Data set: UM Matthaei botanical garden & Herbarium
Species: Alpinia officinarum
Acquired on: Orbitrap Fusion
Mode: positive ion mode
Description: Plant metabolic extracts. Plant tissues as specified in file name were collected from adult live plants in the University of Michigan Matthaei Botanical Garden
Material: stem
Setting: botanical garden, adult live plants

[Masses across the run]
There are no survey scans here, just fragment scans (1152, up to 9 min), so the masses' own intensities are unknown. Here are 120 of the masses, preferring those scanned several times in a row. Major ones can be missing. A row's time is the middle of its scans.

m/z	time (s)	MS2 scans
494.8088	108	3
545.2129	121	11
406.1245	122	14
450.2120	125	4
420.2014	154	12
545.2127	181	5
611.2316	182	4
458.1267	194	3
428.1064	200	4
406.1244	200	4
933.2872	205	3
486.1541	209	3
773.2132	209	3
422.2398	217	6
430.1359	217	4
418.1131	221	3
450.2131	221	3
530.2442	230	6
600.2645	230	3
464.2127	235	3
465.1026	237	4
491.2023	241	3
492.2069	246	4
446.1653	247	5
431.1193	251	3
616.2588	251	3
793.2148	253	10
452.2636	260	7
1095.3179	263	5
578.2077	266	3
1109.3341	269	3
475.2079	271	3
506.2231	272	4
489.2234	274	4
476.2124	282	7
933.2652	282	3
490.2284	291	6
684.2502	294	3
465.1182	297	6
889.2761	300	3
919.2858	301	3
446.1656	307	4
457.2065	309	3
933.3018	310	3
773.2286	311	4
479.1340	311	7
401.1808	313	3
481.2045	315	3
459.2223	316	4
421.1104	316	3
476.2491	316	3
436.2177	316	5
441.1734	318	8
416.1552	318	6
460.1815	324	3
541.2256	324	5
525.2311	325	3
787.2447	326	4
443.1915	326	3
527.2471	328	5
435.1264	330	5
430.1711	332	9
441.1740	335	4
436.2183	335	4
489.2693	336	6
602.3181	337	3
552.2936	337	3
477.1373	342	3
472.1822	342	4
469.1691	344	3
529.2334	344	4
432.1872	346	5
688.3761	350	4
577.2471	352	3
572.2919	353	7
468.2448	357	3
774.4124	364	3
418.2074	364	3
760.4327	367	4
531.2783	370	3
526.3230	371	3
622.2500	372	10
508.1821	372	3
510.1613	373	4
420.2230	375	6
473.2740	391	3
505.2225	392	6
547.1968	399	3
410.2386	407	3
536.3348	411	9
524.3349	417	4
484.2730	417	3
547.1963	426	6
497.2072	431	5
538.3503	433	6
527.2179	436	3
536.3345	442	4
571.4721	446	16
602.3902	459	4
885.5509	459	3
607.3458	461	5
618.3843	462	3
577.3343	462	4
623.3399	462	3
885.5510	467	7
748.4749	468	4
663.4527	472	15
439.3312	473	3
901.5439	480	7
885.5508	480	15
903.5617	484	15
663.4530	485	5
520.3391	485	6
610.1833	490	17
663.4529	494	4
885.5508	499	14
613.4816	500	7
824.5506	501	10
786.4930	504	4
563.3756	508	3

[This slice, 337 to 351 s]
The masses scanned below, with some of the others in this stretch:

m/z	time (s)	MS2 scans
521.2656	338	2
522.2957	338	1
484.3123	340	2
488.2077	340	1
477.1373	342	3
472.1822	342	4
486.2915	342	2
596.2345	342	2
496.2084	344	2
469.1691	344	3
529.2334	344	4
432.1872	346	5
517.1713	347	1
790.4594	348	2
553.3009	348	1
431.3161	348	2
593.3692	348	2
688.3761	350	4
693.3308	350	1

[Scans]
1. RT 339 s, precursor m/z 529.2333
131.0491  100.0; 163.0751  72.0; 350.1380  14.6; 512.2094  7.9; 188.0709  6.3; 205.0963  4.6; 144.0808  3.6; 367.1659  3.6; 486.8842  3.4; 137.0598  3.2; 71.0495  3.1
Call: Tentative formulas, best first: C31H33N2O6+ 0.63. Assuming C31H33N2O6+: fragment formulas: 350.1380 C21H20NO4+, 205.0963 C11H13N2O2+, 188.0709 C11H10NO2+, 163.0751 C10H11O2+, 131.0491 C9H7O+. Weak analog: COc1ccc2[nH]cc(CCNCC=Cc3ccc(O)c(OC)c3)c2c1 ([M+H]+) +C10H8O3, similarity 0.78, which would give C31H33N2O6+.

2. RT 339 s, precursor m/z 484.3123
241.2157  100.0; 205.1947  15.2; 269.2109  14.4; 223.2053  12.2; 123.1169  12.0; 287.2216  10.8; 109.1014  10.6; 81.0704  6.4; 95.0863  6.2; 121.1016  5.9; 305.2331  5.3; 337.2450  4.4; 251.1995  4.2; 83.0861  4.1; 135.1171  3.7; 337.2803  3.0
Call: By mass alone: 123.1169 C9H15+, 121.1016 C9H13+, 109.1014 C8H13+, 81.0704 C6H9+. Tentative formulas, best first: C22H46NO10+ 0.18.

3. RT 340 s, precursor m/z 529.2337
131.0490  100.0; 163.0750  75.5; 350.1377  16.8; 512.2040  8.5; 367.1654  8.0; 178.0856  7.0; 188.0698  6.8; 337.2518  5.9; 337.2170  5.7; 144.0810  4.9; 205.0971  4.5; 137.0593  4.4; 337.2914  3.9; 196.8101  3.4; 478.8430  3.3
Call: Tentative formulas, best first: C31H33N2O6+ 0.38. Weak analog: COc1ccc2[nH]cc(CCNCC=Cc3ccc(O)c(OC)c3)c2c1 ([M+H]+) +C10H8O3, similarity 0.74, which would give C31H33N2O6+.

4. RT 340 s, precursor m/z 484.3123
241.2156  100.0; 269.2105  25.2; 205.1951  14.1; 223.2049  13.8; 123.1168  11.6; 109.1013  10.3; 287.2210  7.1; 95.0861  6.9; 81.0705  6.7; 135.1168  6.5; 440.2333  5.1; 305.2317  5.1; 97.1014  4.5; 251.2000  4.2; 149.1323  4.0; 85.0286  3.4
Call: By mass alone: 135.1168 C10H15+, 123.1168 C9H15+, 109.1013 C8H13+, 95.0861 C7H11+, 81.0705 C6H9+.

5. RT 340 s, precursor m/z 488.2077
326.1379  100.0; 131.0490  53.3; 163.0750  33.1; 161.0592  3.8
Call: Tentative formulas, best first: C29H30NO6+ 0.15.

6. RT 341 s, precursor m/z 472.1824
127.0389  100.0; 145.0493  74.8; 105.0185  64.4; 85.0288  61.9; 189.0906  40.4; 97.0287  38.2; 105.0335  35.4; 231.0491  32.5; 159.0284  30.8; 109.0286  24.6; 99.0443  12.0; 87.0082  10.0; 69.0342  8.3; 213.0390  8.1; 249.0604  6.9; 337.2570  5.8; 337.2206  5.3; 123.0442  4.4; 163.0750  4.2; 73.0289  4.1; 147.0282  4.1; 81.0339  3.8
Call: Likely formula C21H26O11 ([M+NH4]+, ion C21H30NO11+).
Annotated peaks:
- 69.0342 C4H5O+
- 73.0289 C3H5O2+
- 85.0288 C4H5O2+
- 87.0082 C3H3O3+
- 97.0287 C5H5O2+
- 99.0443 C5H7O2+
- 105.0185 C3H5O4+
- 105.0335 C7H5O+
- 109.0286 C6H5O2+
- 123.0442 C7H7O2+
- 127.0389 C6H7O3+
- 145.0493 C6H9O4+
- 147.0282 C5H7O5+
- 159.0284 C6H7O5+
- 163.0750 C10H11O2+
- 189.0906 C12H13O2+
- 213.0390 C9H9O6+
- 231.0491 C9H11O7+
- 249.0604 C9H13O8+

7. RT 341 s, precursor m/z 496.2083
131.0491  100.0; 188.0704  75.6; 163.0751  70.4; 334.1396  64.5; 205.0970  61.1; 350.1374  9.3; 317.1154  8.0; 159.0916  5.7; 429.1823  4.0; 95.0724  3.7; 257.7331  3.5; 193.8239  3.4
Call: Likely formula C26H29N3O7 ([M+H]+, ion C26H30N3O7+). Likely class: Carboxylic acids and derivatives.
Annotated peaks:
- 131.0491 C9H7O+
- 159.0916 C10H11N2+
- 163.0751 C10H11O2+
- 188.0704 C11H10NO2+
- 205.0970 C11H13N2O2+
- 334.1396 C16H20N3O5+
- 350.1374 C21H20NO4+
Ranked candidates for C26H29N3O7 [M+H]+:
- 12% COc1cc(C=CCNC(CCC(=O)NC(Cc2c[nH]c3ccccc23)C(=O)O)C(=O)O)ccc1O (in silico)
- 88% other

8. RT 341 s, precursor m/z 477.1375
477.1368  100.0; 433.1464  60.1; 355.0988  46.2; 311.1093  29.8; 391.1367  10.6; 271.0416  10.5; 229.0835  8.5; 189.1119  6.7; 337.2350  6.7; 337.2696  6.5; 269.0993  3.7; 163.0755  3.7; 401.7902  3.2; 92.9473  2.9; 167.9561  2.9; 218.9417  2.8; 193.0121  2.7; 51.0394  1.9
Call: Appears at about the same time as scan 6, and the two masses fit one molecule, C21H26O11, as [M+NH4]+ there and [M+Na]+ here. The ion is then C21H26NaO11+.
Annotated peaks:
- 163.0755 C10H11O2+
- 189.1119 C9H17O4+
- 229.0835 C12H14NaO3+
- 269.0993 C11H18NaO6+
- 271.0416 C9H12NaO8+
- 311.1093 C13H20NaO7+
- 355.0988 C14H20NaO9+
- 391.1367 C18H24NaO8+ (C3H2O3 lost)
- 433.1464 C20H26NaO9+ (CO2 lost)
- 477.1368 C21H26NaO11+ (precursor)
Ranked candidates for C21H26O11 [M+Na]+:
- 15% CC(=CCOC(=O)c1ccccc1)COC1OC(COC(=O)CC(=O)O)C(O)C(O)C1O (in silico)
- 85% other

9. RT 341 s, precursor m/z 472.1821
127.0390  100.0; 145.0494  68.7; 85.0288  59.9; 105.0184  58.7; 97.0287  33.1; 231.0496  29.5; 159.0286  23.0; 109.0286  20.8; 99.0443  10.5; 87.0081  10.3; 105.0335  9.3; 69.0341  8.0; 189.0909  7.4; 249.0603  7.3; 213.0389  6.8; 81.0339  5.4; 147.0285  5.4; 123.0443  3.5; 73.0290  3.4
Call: Likely formula C21H26O11 ([M+NH4]+, ion C21H30NO11+).
Annotated peaks:
- 69.0341 C4H5O+
- 81.0339 C5H5O+
- 85.0288 C4H5O2+
- 87.0081 C3H3O3+
- 97.0287 C5H5O2+
- 99.0443 C5H7O2+
- 105.0184 C3H5O4+
- 105.0335 C7H5O+
- 109.0286 C6H5O2+
- 127.0390 C6H7O3+
- 145.0494 C6H9O4+
- 147.0285 C5H7O5+
- 159.0286 C6H7O5+
- 189.0909 C12H13O2+
- 213.0389 C9H9O6+
- 231.0496 C9H11O7+
- 249.0603 C9H13O8+

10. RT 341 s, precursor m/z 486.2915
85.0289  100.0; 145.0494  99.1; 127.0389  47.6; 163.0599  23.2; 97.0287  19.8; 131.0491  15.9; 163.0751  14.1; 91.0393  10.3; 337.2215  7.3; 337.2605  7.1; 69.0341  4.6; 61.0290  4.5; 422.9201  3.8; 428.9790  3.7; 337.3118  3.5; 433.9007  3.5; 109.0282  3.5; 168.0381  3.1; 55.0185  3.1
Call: [M+NH4]+ of C21H40O11; a weak lead is CCCCCCCCCOC1OC(CO)C(OC2OC(CO)C(O)C(O)C2O)C(O)C1O or something close to it. Likely class: Fatty Acyls.
Annotated peaks:
- 61.0290 C2H5O2+
- 69.0341 C4H5O+
- 85.0289 C4H5O2+
- 91.0393 C3H7O3+
- 97.0287 C5H5O2+
- 127.0389 C6H7O3+
- 131.0491 C9H7O+
- 145.0494 C6H9O4+
- 163.0599 C6H11O5+
- 163.0751 C10H11O2+
- 337.2215 C16H33O7+
Ranked candidates for C21H40O11 [M+NH4]+:
- 14% CCCCCCCCCOC1OC(CO)C(OC2OC(CO)C(O)C(O)C2O)C(O)C1O
- 86% other

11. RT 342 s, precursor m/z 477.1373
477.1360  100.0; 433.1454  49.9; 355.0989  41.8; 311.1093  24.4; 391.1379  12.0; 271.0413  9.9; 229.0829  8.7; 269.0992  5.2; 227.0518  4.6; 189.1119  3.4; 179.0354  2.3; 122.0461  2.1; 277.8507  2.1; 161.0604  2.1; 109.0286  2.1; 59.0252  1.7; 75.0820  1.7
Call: Appears at about the same time as scan 6, and the two masses fit one molecule, C21H26O11, as [M+NH4]+ there and [M+Na]+ here. So this ion is probably C21H26NaO11+.
Annotated peaks:
- 109.0286 C6H5O2+
- 161.0604 C10H9O2+
- 189.1119 C9H17O4+
- 227.0518 C8H12NaO6+
- 229.0829 C12H14NaO3+
- 269.0992 C11H18NaO6+
- 311.1093 C13H20NaO7+
- 355.0989 C14H20NaO9+
- 433.1454 C20H26NaO9+ (CO2 lost)
- 477.1360 C21H26NaO11+ (precursor)
Ranked candidates for C21H26O11 [M+Na]+:
- 15% CC(=CCOC(=O)c1ccccc1)COC1OC(COC(=O)CC(=O)O)C(O)C(O)C1O (in silico)
- 85% other

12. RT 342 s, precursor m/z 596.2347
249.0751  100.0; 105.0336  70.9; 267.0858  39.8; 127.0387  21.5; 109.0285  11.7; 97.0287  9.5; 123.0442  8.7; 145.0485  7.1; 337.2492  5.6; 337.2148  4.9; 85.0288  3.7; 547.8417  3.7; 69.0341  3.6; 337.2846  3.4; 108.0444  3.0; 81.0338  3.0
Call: Likely formula C28H34O13 ([M+NH4]+, ion C28H38NO13+). Likely class: Organooxygen compounds.
Annotated peaks:
- 97.0287 C5H5O2+
- 105.0336 C7H5O+
- 109.0285 C6H5O2+
- 123.0442 C7H7O2+
- 127.0387 C6H7O3+
- 249.0751 C13H13O5+
- 267.0858 C13H15O6+
- 337.2148 C23H29O2+

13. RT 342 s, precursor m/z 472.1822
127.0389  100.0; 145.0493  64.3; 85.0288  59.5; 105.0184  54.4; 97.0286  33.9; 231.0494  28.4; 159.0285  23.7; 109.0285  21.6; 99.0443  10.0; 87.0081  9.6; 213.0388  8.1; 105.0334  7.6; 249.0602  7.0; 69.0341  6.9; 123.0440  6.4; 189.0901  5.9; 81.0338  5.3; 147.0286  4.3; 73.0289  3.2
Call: Likely formula C21H26O11 ([M+NH4]+, ion C21H30NO11+).
Annotated peaks:
- 69.0341 C4H5O+
- 81.0338 C5H5O+
- 85.0288 C4H5O2+
- 87.0081 C3H3O3+
- 97.0286 C5H5O2+
- 99.0443 C5H7O2+
- 105.0184 C3H5O4+
- 105.0334 C7H5O+
- 109.0285 C6H5O2+
- 123.0440 C7H7O2+
- 127.0389 C6H7O3+
- 145.0493 C6H9O4+
- 147.0286 C5H7O5+
- 159.0285 C6H7O5+
- 189.0901 C12H13O2+
- 213.0388 C9H9O6+
- 231.0494 C9H11O7+
- 249.0602 C9H13O8+

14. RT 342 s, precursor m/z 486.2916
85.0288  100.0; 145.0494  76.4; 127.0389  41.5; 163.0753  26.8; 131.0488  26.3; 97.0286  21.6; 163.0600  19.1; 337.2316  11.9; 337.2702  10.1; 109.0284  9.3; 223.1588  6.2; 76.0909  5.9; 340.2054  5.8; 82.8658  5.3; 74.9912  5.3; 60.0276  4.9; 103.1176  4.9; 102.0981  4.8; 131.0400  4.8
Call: [M+NH4]+ of C21H40O11; a weak lead is CCCCCCCCCOC1OC(CO)C(OC2OC(CO)C(O)C(O)C2O)C(O)C1O or something close to it. Likely class: Fatty Acyls.
Annotated peaks:
- 85.0288 C4H5O2+
- 97.0286 C5H5O2+
- 109.0284 C6H5O2+
- 127.0389 C6H7O3+
- 131.0488 C9H7O+
- 145.0494 C6H9O4+
- 163.0600 C6H11O5+
- 163.0753 C10H11O2+
Ranked candidates for C21H40O11 [M+NH4]+:
- 14% CCCCCCCCCOC1OC(CO)C(OC2OC(CO)C(O)C(O)C2O)C(O)C1O
- 86% other

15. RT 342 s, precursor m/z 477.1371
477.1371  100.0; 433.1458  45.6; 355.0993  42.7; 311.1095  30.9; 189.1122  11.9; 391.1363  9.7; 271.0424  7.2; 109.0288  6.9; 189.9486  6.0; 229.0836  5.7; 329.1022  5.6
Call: Comes out with scan 6, and the two masses fit one molecule, C21H26O11, as [M+NH4]+ there and [M+Na]+ here. So this ion is probably C21H26NaO11+.
Annotated peaks:
- 109.0288 C6H5O2+
- 189.1122 C9H17O4+
- 229.0836 C12H14NaO3+
- 271.0424 C9H12NaO8+
- 311.1095 C13H20NaO7+
- 329.1022 C18H17O6+
- 355.0993 C14H20NaO9+
- 391.1363 C18H24NaO8+ (C3H2O3 lost)
- 433.1458 C20H26NaO9+ (CO2 lost)
- 477.1371 C21H26NaO11+ (precursor)
Ranked candidates for C21H26O11 [M+Na]+:
- 15% CC(=CCOC(=O)c1ccccc1)COC1OC(COC(=O)CC(=O)O)C(O)C(O)C1O (in silico)
- 85% other

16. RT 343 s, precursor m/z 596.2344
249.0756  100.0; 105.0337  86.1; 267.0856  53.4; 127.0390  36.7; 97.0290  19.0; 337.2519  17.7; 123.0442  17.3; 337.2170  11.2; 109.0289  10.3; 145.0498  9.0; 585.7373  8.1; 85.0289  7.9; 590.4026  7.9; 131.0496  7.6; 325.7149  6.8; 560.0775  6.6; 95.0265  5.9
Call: Likely formula C28H34O13 ([M+NH4]+, ion C28H38NO13+). Likely class: Organooxygen compounds.
Annotated peaks:
- 85.0289 C4H5O2+
- 97.0290 C5H5O2+
- 105.0337 C7H5O+
- 109.0289 C6H5O2+
- 123.0442 C7H7O2+
- 127.0390 C6H7O3+
- 131.0496 C9H7O+
- 145.0498 C6H9O4+
- 249.0756 C13H13O5+
- 267.0856 C13H15O6+
- 337.2170 C23H29O2+
- 337.2519 C24H33O+

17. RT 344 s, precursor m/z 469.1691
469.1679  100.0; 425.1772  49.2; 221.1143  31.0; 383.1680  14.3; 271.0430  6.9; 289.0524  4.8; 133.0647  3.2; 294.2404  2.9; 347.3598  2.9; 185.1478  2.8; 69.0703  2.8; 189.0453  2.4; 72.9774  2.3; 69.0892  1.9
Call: Likely formula C20H30O11 ([M+Na]+, ion C20H30NaO11+).
Annotated peaks:
- 69.0703 C5H9+
- 133.0647 C9H9O+
- 221.1143 C11H18NaO3+
- 271.0430 C9H12NaO8+
- 289.0524 C9H14NaO9+
- 383.1680 C17H28NaO8+ (C3H2O3 lost)
- 425.1772 C19H30NaO9+ (CO2 lost)
- 469.1679 C20H30NaO11+ (precursor)

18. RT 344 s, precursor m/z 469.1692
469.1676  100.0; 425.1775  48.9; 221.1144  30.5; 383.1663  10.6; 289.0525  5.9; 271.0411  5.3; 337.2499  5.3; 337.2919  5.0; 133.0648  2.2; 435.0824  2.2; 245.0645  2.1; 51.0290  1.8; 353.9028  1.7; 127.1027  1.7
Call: Likely formula C20H30O11 ([M+Na]+, ion C20H30NaO11+).
Annotated peaks:
- 133.0648 C9H9O+
- 221.1144 C11H18NaO3+
- 289.0525 C9H14NaO9+
- 383.1663 C17H28NaO8+ (C3H2O3 lost)
- 425.1775 C19H30NaO9+ (CO2 lost)
- 469.1676 C20H30NaO11+ (precursor)

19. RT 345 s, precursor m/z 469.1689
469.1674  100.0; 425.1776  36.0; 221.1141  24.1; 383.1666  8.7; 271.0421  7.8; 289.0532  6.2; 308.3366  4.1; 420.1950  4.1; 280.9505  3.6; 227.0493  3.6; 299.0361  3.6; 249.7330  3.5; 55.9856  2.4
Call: Likely formula C20H30O11 ([M+Na]+, ion C20H30NaO11+).
Annotated peaks:
- 221.1141 C11H18NaO3+
- 271.0421 C9H12NaO8+
- 289.0532 C9H14NaO9+
- 383.1666 C17H28NaO8+ (C3H2O3 lost)
- 425.1776 C19H30NaO9+ (CO2 lost)
- 469.1674 C20H30NaO11+ (precursor)

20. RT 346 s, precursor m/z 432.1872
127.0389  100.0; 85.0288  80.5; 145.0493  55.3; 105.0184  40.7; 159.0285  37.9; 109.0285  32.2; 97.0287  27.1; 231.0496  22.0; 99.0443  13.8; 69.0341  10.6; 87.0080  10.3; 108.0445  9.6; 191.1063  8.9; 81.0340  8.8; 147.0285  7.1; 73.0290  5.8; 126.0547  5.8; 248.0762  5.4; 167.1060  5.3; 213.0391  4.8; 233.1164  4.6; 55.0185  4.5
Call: C19H26O10, [M+NH4]+, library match (level 2). SMILES Cc1cc(OC2OC(COC(=O)CC(=O)O)C(O)C(O)C2O)c(C(C)C)cc1O Stereochemistry is not determined. (Lipids and lipid-like molecules > Prenol lipids).
Annotated peaks:
- 55.0185 C3H3O+
- 69.0341 C4H5O+
- 73.0290 C3H5O2+
- 81.0340 C5H5O+
- 85.0288 C4H5O2+
- 87.0080 C3H3O3+
- 97.0287 C5H5O2+
- 99.0443 C5H7O2+
- 105.0184 C3H5O4+
- 108.0445 C6H6NO+
- 109.0285 C6H5O2+
- 126.0547 C6H8NO2+
- 127.0389 C6H7O3+
- 145.0493 C6H9O4+
- 147.0285 C5H7O5+
- 159.0285 C6H7O5+
- 191.1063 C12H15O2+
- 213.0391 C9H9O6+
- 231.0496 C9H11O7+

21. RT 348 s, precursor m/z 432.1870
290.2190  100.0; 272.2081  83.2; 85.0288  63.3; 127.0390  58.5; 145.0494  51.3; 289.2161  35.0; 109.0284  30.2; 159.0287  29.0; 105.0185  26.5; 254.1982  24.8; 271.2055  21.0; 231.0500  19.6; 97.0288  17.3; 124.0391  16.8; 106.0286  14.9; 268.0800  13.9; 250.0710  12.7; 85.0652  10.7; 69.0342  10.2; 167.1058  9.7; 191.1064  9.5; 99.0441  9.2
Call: Ion formula C19H30NO10+; adduct and structure open. Likely class: Prenol lipids. This scan alone may not settle the call.
Annotated peaks:
- 69.0342 C4H5O+
- 85.0288 C4H5O2+
- 85.0652 C5H9O+
- 97.0288 C5H5O2+
- 99.0441 C5H7O2+
- 105.0185 C3H5O4+
- 109.0284 C6H5O2+
- 127.0390 C6H7O3+
- 145.0494 C6H9O4+
- 159.0287 C6H7O5+
- 167.1058 C10H15O2+
- 191.1064 C12H15O2+
- 231.0500 C9H11O7+

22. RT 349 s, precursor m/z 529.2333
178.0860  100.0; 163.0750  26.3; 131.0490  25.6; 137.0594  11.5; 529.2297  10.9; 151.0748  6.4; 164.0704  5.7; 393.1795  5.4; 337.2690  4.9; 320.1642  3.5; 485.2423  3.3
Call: Tentative formulas, best first: C31H33N2O6+ 0.15.

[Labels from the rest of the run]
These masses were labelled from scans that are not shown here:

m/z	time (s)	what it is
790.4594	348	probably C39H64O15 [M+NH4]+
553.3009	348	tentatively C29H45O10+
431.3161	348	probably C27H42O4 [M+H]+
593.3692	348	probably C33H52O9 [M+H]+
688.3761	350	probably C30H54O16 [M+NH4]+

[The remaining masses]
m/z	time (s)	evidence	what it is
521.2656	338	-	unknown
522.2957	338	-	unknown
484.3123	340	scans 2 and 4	unknown
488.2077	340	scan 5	unknown
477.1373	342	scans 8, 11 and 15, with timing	probably [M+Na]+ of the molecule that gives 472.1822 (C21H26O11)
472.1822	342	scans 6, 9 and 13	probably C21H26O11 [M+NH4]+
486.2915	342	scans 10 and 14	tentatively CCCCCCCCCOC1OC(CO)C(OC2OC(CO)C(O)C(O)C2O)C(O)C1O or an isomer, C21H40O11 [M+NH4]+
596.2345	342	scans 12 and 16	probably C28H34O13 [M+NH4]+
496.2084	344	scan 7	probably C26H29N3O7 [M+H]+
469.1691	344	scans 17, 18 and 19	probably C20H30O11 [M+Na]+
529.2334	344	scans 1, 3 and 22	unknown
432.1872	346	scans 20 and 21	putatively Cc1cc(OC2OC(COC(=O)CC(=O)O)C(O)C(O)C2O)c(C(C)C)cc1O or an isomer, C19H26O10 [M+NH4]+
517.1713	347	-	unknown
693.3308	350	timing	probably [M+Na]+ of the molecule that gives 688.3761 (C30H54O16)

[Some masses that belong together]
- At 342 s, 2 masses probably come from one molecule, C21H26O11: 472.1822 [M+NH4]+ and 477.1373 [M+Na]+.
- At 350 s, 2 masses probably come from one molecule, C30H54O16: 688.3761 [M+NH4]+ and 693.3308 [M+Na]+.